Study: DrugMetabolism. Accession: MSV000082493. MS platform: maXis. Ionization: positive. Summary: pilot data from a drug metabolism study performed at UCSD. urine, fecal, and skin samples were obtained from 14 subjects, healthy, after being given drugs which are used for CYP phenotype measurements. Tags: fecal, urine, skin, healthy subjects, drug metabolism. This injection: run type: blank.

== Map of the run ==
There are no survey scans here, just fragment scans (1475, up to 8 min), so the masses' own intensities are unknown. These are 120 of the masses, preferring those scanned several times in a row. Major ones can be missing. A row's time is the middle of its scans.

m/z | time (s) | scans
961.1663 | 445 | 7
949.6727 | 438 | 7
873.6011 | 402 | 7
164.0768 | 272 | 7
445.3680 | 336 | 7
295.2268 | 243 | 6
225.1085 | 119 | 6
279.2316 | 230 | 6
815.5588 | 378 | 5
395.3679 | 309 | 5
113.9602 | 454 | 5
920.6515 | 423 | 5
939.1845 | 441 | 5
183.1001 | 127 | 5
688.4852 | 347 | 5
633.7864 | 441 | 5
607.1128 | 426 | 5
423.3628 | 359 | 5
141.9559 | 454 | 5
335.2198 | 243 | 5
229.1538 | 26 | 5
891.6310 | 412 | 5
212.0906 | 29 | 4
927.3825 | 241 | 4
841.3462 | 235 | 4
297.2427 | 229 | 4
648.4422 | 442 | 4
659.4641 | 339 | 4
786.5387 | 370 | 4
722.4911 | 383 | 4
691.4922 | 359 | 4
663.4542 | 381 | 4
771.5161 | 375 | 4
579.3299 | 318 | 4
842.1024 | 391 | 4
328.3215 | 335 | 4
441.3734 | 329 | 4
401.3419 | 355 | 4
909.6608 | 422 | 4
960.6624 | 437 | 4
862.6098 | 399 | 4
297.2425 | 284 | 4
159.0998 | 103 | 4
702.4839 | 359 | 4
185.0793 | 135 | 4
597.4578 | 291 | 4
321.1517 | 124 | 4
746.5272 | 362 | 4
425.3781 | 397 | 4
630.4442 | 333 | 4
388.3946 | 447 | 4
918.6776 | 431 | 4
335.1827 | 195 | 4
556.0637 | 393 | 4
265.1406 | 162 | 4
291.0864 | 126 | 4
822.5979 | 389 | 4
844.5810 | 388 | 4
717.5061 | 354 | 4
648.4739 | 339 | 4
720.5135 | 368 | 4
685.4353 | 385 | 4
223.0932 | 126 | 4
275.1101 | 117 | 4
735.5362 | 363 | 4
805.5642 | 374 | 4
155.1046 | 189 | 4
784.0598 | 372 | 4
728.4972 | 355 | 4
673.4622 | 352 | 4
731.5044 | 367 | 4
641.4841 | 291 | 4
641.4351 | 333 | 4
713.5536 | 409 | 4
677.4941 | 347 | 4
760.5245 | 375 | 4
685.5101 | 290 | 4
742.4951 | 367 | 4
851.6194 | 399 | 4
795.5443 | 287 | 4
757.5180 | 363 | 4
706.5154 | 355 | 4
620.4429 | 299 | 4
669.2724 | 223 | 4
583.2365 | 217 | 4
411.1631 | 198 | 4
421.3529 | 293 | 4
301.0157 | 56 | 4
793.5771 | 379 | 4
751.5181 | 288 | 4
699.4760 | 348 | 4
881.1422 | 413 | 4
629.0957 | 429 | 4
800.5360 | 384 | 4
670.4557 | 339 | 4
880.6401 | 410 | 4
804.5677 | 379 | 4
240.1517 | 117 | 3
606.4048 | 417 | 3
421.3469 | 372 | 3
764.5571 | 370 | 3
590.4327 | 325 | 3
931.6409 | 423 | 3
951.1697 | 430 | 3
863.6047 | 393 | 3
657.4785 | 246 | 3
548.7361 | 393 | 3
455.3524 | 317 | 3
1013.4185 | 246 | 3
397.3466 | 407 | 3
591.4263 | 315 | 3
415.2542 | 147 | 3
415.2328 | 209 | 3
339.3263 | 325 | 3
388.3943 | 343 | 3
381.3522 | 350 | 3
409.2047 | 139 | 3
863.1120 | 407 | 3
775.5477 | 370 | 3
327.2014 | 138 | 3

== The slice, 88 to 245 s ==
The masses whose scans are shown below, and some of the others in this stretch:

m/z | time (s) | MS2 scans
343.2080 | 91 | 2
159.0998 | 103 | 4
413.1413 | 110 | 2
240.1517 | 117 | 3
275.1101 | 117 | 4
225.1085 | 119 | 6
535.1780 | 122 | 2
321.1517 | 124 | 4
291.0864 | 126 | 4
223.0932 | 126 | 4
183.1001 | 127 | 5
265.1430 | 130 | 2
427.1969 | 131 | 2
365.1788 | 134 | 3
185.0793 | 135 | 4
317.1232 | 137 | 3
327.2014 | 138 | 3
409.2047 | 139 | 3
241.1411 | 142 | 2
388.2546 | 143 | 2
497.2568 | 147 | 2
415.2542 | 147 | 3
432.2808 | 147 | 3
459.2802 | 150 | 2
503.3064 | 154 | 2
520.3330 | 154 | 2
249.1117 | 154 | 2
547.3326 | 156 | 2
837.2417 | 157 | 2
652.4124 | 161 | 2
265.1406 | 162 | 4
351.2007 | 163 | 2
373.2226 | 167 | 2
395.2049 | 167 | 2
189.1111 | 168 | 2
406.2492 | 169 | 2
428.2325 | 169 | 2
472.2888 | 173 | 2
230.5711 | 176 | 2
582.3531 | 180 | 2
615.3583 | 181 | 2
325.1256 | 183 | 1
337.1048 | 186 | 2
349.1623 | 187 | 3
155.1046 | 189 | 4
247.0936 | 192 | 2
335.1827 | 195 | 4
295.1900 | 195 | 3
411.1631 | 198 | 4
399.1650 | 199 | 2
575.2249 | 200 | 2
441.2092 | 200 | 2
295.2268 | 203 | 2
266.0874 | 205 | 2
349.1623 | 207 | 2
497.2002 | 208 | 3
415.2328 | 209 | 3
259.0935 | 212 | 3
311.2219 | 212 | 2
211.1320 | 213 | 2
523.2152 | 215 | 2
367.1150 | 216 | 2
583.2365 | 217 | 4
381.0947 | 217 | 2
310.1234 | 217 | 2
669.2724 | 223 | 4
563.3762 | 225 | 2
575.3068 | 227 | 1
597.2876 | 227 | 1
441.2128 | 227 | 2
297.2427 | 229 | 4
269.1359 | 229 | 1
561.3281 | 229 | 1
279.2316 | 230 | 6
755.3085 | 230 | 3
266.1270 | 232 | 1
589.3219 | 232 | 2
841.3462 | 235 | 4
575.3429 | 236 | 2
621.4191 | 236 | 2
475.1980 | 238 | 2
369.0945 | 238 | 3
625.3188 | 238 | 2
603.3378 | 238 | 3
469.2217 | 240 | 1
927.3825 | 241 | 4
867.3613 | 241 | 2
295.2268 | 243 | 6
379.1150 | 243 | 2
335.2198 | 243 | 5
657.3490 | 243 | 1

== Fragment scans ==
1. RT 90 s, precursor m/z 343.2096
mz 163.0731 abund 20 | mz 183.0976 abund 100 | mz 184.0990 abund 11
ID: The ion is C16H32NaO6+.
Assigned peaks:
183.0976: C8H16NaO3+

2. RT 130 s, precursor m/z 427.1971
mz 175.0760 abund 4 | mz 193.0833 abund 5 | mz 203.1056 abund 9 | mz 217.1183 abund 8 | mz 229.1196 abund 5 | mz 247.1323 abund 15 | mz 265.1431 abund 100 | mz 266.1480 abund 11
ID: Likely formula C21H30O9 ([M+H]+, ion C21H31O9+).
Assigned peaks:
265.1431: C15H21O4+
247.1323: C15H19O3+
229.1196: C15H17O2+
203.1056: C13H15O2+
193.0833: C11H13O3+
175.0760: C11H11O2+

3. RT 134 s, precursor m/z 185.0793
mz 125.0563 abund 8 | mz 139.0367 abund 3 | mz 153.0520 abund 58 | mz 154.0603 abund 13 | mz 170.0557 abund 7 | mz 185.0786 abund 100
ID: Putatively 3,4,5-Trimethoxyphenol (C9H12O4, [M+H]+): COc1cc(O)cc(OC)c1OC.
Assigned peaks:
185.0786: C9H13O4+ (precursor)
139.0367: C7H7O3+ loss of C2H6O

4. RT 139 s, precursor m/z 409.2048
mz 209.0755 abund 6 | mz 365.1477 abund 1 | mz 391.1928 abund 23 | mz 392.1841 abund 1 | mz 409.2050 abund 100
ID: Formula C25H26F2N2O ([M+H]+), rings plus double bonds: 13. No structure assigned.
Assigned peaks:
409.2050: C25H27F2N2O+ (precursor)
392.1841: C25H24F2NO+ loss of NH3
391.1928: C25H25F2N2+ loss of H2O
365.1477: C22H19F2N2O+ loss of C3H8

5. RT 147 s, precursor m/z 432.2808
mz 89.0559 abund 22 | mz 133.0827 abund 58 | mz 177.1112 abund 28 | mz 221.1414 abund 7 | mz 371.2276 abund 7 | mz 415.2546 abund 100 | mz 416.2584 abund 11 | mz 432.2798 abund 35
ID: The ion is C18H42NO10+. This ion alone may not settle the call.
Assigned peaks:
432.2798: C18H42NO10+ (precursor)
415.2546: C18H39O10+ loss of NH3
371.2276: C16H35O9+ loss of C2H7NO
177.1112: C8H17O4+

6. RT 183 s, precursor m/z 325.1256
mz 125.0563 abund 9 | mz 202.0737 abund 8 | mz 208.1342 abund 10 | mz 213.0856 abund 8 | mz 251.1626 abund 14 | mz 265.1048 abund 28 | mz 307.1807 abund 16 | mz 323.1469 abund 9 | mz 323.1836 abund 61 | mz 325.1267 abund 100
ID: Precursor loses C2H4O2 to 265.1048. Formula: undetermined. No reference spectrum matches.

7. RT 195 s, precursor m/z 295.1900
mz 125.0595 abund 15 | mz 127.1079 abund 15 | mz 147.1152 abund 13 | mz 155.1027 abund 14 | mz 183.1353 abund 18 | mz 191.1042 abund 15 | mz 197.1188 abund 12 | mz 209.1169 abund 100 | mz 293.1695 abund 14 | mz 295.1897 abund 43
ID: The ion is C17H27O4+.
Assigned peaks:
295.1897: C17H27O4+ (precursor)
209.1169: C12H17O3+ loss of C5H10O
191.1042: C12H15O2+
183.1353: C11H19O2+
147.1152: C11H15+
125.0595: C7H9O2+

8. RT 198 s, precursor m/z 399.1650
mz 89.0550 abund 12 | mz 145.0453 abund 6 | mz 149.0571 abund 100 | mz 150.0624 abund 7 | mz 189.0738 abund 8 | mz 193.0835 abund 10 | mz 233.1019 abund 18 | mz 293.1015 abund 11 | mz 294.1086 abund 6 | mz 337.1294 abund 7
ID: The ion is C19H27O9+. A better scan would help confirm this. Some main peaks are unassigned, so the spectrum may be mixed.

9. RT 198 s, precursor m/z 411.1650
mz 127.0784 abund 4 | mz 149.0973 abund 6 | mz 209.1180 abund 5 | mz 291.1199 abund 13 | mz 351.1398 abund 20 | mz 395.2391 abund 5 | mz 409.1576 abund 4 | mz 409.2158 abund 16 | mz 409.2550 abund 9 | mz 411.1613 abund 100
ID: Ion formula probably C18H28NaO9+. A better scan would help confirm this.

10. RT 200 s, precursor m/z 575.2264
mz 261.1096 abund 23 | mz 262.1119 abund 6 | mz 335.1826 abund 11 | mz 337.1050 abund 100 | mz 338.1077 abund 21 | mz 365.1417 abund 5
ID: Ion formula probably C31H36NaO9+.

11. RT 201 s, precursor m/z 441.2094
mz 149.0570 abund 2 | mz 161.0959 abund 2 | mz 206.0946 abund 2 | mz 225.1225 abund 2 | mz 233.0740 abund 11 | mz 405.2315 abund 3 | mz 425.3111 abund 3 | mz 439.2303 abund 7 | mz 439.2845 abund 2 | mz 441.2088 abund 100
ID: The ion is C20H34NaO9+. A better scan would help confirm this.

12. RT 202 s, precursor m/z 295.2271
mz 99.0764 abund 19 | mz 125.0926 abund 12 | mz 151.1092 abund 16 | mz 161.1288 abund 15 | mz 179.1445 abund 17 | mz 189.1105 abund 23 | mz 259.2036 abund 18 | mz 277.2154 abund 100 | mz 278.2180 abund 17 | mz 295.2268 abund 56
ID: The ion is C18H31O3+. A better scan would help confirm this.

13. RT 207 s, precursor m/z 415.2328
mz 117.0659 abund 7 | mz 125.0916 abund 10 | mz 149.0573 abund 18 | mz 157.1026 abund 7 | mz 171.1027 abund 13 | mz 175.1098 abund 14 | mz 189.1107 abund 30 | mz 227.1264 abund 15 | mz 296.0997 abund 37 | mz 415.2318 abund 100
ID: The ion is C21H35O8+. A better scan would help confirm this.

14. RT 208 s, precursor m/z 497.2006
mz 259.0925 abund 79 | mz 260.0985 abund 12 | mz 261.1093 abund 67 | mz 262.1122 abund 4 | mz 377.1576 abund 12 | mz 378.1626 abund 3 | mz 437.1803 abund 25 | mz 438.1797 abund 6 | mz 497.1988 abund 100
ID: Ion formula probably C22H34NaO11+. A better scan would help confirm this.
Assigned peaks:
497.1988: C22H34NaO11+ (precursor)
259.0925: C13H16NaO4+

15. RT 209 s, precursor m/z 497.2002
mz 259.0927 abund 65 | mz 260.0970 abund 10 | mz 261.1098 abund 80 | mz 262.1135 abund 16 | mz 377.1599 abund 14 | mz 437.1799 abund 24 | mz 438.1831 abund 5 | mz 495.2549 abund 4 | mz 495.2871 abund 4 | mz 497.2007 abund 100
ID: Ion formula probably C22H34NaO11+. A better scan would help confirm this.
Assigned peaks:
497.2007: C22H34NaO11+ (precursor)
377.1599: C20H25O7+

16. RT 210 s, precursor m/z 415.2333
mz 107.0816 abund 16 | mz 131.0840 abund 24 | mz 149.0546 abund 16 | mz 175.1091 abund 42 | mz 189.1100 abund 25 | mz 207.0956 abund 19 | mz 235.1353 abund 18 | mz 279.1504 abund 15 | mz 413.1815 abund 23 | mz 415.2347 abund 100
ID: The ion is C21H35O8+. A better scan would help confirm this. Some main peaks are unassigned, so the spectrum may be mixed.

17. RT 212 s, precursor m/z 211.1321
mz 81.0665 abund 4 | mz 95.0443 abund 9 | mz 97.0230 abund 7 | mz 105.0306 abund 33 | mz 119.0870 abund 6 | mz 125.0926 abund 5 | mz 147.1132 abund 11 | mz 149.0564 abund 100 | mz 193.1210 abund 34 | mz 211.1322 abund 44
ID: The ion is C12H19O3+. A better scan would help confirm this. Some main peaks are unassigned, so the spectrum may be mixed.

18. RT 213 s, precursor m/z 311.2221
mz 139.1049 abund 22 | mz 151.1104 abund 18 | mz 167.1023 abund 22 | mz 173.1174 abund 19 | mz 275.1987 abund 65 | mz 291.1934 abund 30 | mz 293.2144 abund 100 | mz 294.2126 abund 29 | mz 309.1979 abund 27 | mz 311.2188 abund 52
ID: Ion formula probably C18H31O4+.

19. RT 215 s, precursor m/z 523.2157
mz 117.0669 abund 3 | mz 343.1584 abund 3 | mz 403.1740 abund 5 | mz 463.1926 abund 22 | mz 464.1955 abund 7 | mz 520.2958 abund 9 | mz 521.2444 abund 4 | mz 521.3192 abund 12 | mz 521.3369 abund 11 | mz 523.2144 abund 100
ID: Ion formula probably C24H36NaO11+. A better scan would help confirm this.

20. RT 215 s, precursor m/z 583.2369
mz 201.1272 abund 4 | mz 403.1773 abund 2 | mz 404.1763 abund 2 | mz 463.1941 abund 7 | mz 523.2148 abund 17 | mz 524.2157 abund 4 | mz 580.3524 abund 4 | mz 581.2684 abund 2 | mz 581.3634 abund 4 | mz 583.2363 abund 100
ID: Ion formula probably C26H40NaO13+. A better scan would help confirm this.
Assigned peaks:
583.2363: C26H40NaO13+ (precursor)
403.1773: C15H31O12+
201.1272: C14H17O+

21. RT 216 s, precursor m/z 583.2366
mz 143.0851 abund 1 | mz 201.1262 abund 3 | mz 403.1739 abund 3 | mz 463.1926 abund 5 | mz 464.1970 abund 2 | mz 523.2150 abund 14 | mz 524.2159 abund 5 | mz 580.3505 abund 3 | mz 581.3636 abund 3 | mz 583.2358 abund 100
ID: Ion formula probably C26H40NaO13+.
Assigned peaks:
583.2358: C26H40NaO13+ (precursor)
403.1739: C20H28NaO7+
143.0851: C11H11+

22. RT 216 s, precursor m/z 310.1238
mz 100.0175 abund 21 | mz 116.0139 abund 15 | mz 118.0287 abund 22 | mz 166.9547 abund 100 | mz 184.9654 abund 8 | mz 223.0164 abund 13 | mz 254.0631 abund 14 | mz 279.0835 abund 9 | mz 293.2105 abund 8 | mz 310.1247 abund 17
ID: Likely formula C12H24NO4PS ([M+H]+, ion C12H25NO4PS+).
Assigned peaks:
310.1247: C12H25NO4PS+ (precursor)
223.0164: C7H12O4PS+ loss of C5H13N
166.9547: C3H4O4PS+
118.0287: C7H4NO+

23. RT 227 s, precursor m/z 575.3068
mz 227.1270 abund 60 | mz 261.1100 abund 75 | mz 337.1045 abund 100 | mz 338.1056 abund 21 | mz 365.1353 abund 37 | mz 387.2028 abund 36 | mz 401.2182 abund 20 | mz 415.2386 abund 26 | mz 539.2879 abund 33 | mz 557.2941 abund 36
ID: The ion is C28H47O12+. A better scan would help confirm this.
Assigned peaks:
557.2941: C28H45O11+ loss of H2O
539.2879: C28H43O10+ loss of 2 H2O
401.2182: C20H33O8+
387.2028: C19H31O8+
261.1100: C15H17O4+
227.1270: C12H19O4+

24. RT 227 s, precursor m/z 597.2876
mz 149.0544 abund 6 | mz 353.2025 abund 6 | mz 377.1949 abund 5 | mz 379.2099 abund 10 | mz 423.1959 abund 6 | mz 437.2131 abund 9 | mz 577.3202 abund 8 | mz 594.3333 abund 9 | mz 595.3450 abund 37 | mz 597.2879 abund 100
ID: The ion is C28H46NaO12+. This ion alone may not settle the call.

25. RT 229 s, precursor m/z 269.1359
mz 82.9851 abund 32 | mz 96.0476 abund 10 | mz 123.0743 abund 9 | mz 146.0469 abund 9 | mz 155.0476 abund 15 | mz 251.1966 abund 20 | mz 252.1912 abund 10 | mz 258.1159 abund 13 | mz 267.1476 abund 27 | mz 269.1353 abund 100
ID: Ion formula probably C14H21O5+. A better scan would help confirm this.

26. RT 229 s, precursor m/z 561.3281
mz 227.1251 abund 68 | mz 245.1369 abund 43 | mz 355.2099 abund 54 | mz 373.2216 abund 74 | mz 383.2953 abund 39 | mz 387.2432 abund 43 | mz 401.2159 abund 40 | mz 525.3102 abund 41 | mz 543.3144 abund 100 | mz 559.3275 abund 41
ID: Likely formula C28H48O11 ([M+H]+, ion C28H49O11+). A better scan would help confirm this.
Assigned peaks:
543.3144: C28H47O10+ loss of H2O
401.2159: C20H33O8+
383.2953: C26H39O2+
373.2216: C19H33O7+
355.2099: C19H31O6+
245.1369: C12H21O5+
227.1251: C12H19O4+

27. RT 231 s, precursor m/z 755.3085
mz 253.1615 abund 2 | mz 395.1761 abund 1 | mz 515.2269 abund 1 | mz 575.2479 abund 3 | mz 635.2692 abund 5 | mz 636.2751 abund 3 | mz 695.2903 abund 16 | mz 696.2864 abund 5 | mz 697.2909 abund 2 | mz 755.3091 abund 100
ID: Ion formula probably C34H52NaO17+.
Assigned peaks:
755.3091: C34H52NaO17+ (precursor)
253.1615: C11H25O6+

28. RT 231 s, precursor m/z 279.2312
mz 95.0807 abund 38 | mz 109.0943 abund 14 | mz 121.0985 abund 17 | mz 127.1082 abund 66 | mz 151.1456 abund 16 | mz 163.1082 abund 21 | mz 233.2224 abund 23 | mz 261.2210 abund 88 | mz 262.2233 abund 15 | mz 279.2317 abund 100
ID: The ion is C18H31O2+.

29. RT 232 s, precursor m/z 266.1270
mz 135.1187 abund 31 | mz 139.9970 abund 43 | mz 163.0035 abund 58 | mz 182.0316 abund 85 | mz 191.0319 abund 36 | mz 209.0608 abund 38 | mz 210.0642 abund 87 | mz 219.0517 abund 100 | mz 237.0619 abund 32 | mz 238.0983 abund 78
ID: Precursor loses C4H8 to 210.0642. Formula: undetermined. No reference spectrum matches.

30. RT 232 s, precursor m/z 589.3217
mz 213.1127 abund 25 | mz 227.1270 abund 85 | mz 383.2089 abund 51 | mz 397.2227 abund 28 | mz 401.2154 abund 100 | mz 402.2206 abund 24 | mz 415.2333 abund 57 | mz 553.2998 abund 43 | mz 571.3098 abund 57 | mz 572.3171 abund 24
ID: Ion formula probably C29H49O12+.
Assigned peaks:
571.3098: C29H47O11+ loss of H2O
553.2998: C29H45O10+ loss of 2 H2O
415.2333: C21H35O8+
401.2154: C20H33O8+
397.2227: C21H33O7+
227.1270: C12H19O4+
213.1127: C11H17O4+

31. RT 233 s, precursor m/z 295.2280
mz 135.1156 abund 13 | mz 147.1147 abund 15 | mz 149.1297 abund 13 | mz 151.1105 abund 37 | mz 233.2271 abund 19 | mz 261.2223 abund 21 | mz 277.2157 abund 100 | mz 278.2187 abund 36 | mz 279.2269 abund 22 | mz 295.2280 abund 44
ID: The ion is C18H31O3+.
Assigned peaks:
295.2280: C18H31O3+ (precursor)
277.2157: C18H29O2+ loss of H2O
233.2271: C17H29+ loss of CH2O3
151.1105: C10H15O+
147.1147: C11H15+
135.1156: C10H15+

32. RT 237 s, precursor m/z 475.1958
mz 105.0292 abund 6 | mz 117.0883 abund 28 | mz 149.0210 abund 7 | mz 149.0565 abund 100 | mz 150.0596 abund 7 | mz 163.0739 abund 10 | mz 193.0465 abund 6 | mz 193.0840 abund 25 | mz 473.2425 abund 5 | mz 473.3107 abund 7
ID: Ion formula probably C25H31O9+. A better scan would help confirm this. Some main peaks are unassigned, so the spectrum may be mixed.

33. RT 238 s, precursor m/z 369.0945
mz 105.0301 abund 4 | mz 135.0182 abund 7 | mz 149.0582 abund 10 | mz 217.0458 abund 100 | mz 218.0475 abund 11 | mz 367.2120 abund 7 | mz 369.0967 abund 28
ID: Ion formula probably C18H18NaO7+. A better scan would help confirm this.
Assigned peaks:
369.0967: C18H18NaO7+ (precursor)
217.0458: C10H10NaO4+
105.0301: C5H6NaO+

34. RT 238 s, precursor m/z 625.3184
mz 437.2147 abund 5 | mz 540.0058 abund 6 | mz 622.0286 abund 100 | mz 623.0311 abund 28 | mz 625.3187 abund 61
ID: Ion formula probably C30H50NaO12+. This ion alone may not settle the call. Some main peaks are unassigned, so the spectrum may be mixed.

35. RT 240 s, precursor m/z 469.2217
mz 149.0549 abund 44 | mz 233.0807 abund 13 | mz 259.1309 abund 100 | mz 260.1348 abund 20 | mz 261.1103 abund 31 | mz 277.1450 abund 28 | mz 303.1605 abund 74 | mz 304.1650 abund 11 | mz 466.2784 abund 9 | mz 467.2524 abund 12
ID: Ion formula probably C27H33O7+.
Assigned peaks:
303.1605: C18H23O4+
277.1450: C16H21O4+
261.1103: C15H17O4+
259.1309: C16H19O3+
233.0807: C13H13O4+

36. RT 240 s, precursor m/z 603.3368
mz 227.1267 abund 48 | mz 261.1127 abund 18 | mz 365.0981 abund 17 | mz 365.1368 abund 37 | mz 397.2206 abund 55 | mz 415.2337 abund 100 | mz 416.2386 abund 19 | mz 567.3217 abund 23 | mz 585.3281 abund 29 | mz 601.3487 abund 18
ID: Ion formula probably C30H51O12+.
Assigned peaks:
585.3281: C30H49O11+ loss of H2O
415.2337: C21H35O8+
397.2206: C21H33O7+
261.1127: C15H17O4+
227.1267: C12H19O4+

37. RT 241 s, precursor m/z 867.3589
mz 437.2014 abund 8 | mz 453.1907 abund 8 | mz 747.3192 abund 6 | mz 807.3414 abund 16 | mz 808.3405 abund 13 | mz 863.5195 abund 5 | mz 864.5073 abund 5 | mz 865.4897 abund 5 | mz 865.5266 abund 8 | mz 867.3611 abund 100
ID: Precursor loses C2H4O2 to 807.3414. Formula: undetermined. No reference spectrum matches.

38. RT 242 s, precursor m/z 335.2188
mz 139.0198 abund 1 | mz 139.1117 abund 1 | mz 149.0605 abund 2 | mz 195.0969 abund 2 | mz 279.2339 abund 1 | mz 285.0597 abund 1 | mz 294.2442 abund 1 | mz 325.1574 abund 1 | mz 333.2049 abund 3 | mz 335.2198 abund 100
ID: Ion formula probably C18H32NaO4+. A better scan would help confirm this.

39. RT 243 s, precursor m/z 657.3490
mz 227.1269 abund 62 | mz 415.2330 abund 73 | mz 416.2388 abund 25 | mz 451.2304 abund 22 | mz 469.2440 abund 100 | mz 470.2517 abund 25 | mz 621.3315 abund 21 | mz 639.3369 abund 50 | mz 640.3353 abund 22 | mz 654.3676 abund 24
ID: Precursor loses H2O to 639.3369. Ranked ion formulas (unconfirmed): C37H55O6P2+ 0.14. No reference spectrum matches.

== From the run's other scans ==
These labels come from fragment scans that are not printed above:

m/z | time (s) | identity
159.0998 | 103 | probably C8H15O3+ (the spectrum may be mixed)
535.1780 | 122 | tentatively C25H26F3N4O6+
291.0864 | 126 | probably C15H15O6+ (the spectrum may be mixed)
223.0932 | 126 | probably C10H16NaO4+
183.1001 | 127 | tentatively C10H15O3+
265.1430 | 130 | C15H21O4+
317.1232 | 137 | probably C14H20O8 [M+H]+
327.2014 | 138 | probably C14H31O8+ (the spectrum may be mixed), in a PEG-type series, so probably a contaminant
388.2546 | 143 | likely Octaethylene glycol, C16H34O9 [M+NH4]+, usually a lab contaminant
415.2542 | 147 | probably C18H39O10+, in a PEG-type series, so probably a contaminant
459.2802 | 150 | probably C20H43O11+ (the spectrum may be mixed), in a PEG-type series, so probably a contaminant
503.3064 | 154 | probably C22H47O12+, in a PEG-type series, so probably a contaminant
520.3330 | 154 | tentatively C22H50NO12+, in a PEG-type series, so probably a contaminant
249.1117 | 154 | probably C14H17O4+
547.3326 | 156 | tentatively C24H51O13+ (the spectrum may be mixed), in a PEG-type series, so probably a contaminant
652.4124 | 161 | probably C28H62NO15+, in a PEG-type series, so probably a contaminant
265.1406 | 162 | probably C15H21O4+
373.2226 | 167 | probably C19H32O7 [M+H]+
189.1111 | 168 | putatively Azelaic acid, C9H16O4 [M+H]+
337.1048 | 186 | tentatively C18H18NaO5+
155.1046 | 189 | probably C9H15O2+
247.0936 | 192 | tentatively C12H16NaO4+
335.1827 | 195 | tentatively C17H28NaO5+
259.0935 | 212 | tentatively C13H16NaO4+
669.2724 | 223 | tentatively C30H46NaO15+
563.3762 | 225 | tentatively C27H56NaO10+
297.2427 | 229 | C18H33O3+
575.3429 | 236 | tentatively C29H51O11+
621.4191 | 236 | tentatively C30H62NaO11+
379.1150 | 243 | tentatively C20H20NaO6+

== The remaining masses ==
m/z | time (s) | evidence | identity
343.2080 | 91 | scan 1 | C16H32NaO6+
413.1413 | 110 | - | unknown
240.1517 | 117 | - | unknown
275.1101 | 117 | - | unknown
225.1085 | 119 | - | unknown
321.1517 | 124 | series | likely a PEG-type polymer or detergent, one of a series with steps of C2H4O
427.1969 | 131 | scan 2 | probably C21H30O9 [M+H]+
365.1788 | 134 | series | likely a PEG-type polymer or detergent, one of a series with steps of C2H4O
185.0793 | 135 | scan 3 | putatively 3,4,5-Trimethoxyphenol, C9H12O4 [M+H]+
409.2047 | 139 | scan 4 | probably C25H26F2N2O [M+H]+
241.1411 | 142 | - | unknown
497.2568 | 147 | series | likely a PEG-type polymer or detergent, one of a series with steps of C2H4O
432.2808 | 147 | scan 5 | probably C18H42NO10+
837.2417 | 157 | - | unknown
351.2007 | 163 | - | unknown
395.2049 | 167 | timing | probably [M+Na]+ of the molecule that gives 373.2226 (C19H32O7)
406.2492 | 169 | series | likely a PEG-type polymer or detergent, one of a series with steps of C2H4O
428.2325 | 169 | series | likely a PEG-type polymer or detergent, one of a series with steps of C2H4O
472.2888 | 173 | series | likely a PEG-type polymer or detergent, one of a series with steps of C2H4O
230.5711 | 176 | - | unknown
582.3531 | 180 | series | likely a PEG-type polymer or detergent, one of a series with steps of C2H4O
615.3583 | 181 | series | likely a PEG-type polymer or detergent, one of a series with steps of C2H4O
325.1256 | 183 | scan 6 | unknown
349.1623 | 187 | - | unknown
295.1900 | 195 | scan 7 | C17H27O4+
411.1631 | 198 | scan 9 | tentatively C18H28NaO9+
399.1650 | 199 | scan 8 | probably C19H27O9+ (the spectrum may be mixed)
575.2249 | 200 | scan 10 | tentatively C31H36NaO9+
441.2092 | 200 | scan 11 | probably C20H34NaO9+
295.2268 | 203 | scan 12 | probably C18H31O3+
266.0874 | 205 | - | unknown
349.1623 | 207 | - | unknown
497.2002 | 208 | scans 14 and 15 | tentatively C22H34NaO11+
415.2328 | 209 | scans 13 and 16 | probably C21H35O8+
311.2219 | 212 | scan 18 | tentatively C18H31O4+
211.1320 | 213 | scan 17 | probably C12H19O3+ (the spectrum may be mixed)
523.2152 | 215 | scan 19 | tentatively C24H36NaO11+
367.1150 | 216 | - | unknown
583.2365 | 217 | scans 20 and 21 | tentatively C26H40NaO13+
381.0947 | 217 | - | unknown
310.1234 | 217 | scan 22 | probably C12H24NO4PS [M+H]+
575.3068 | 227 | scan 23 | probably C28H47O12+
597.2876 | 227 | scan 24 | probably C28H46NaO12+
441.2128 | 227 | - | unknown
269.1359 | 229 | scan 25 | tentatively C14H21O5+
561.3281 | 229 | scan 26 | probably C28H48O11 [M+H]+
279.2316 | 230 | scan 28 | probably C18H31O2+
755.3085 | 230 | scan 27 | tentatively C34H52NaO17+
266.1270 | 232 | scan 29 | unknown
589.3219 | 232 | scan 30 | tentatively C29H49O12+
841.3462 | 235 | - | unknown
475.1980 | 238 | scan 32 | tentatively C25H31O9+ (the spectrum may be mixed)
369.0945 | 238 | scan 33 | tentatively C18H18NaO7+
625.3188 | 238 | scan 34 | tentatively C30H50NaO12+ (the spectrum may be mixed)
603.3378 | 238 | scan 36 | tentatively C30H51O12+
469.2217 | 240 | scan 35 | tentatively C27H33O7+
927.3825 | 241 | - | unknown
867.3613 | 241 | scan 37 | unknown
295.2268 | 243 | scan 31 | C18H31O3+
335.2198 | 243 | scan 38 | tentatively C18H32NaO4+
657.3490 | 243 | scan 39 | unknown

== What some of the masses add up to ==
- At 167 s, 2 masses probably come from one molecule, C19H32O7: 373.2226 [M+H]+ and 395.2049 [M+Na]+.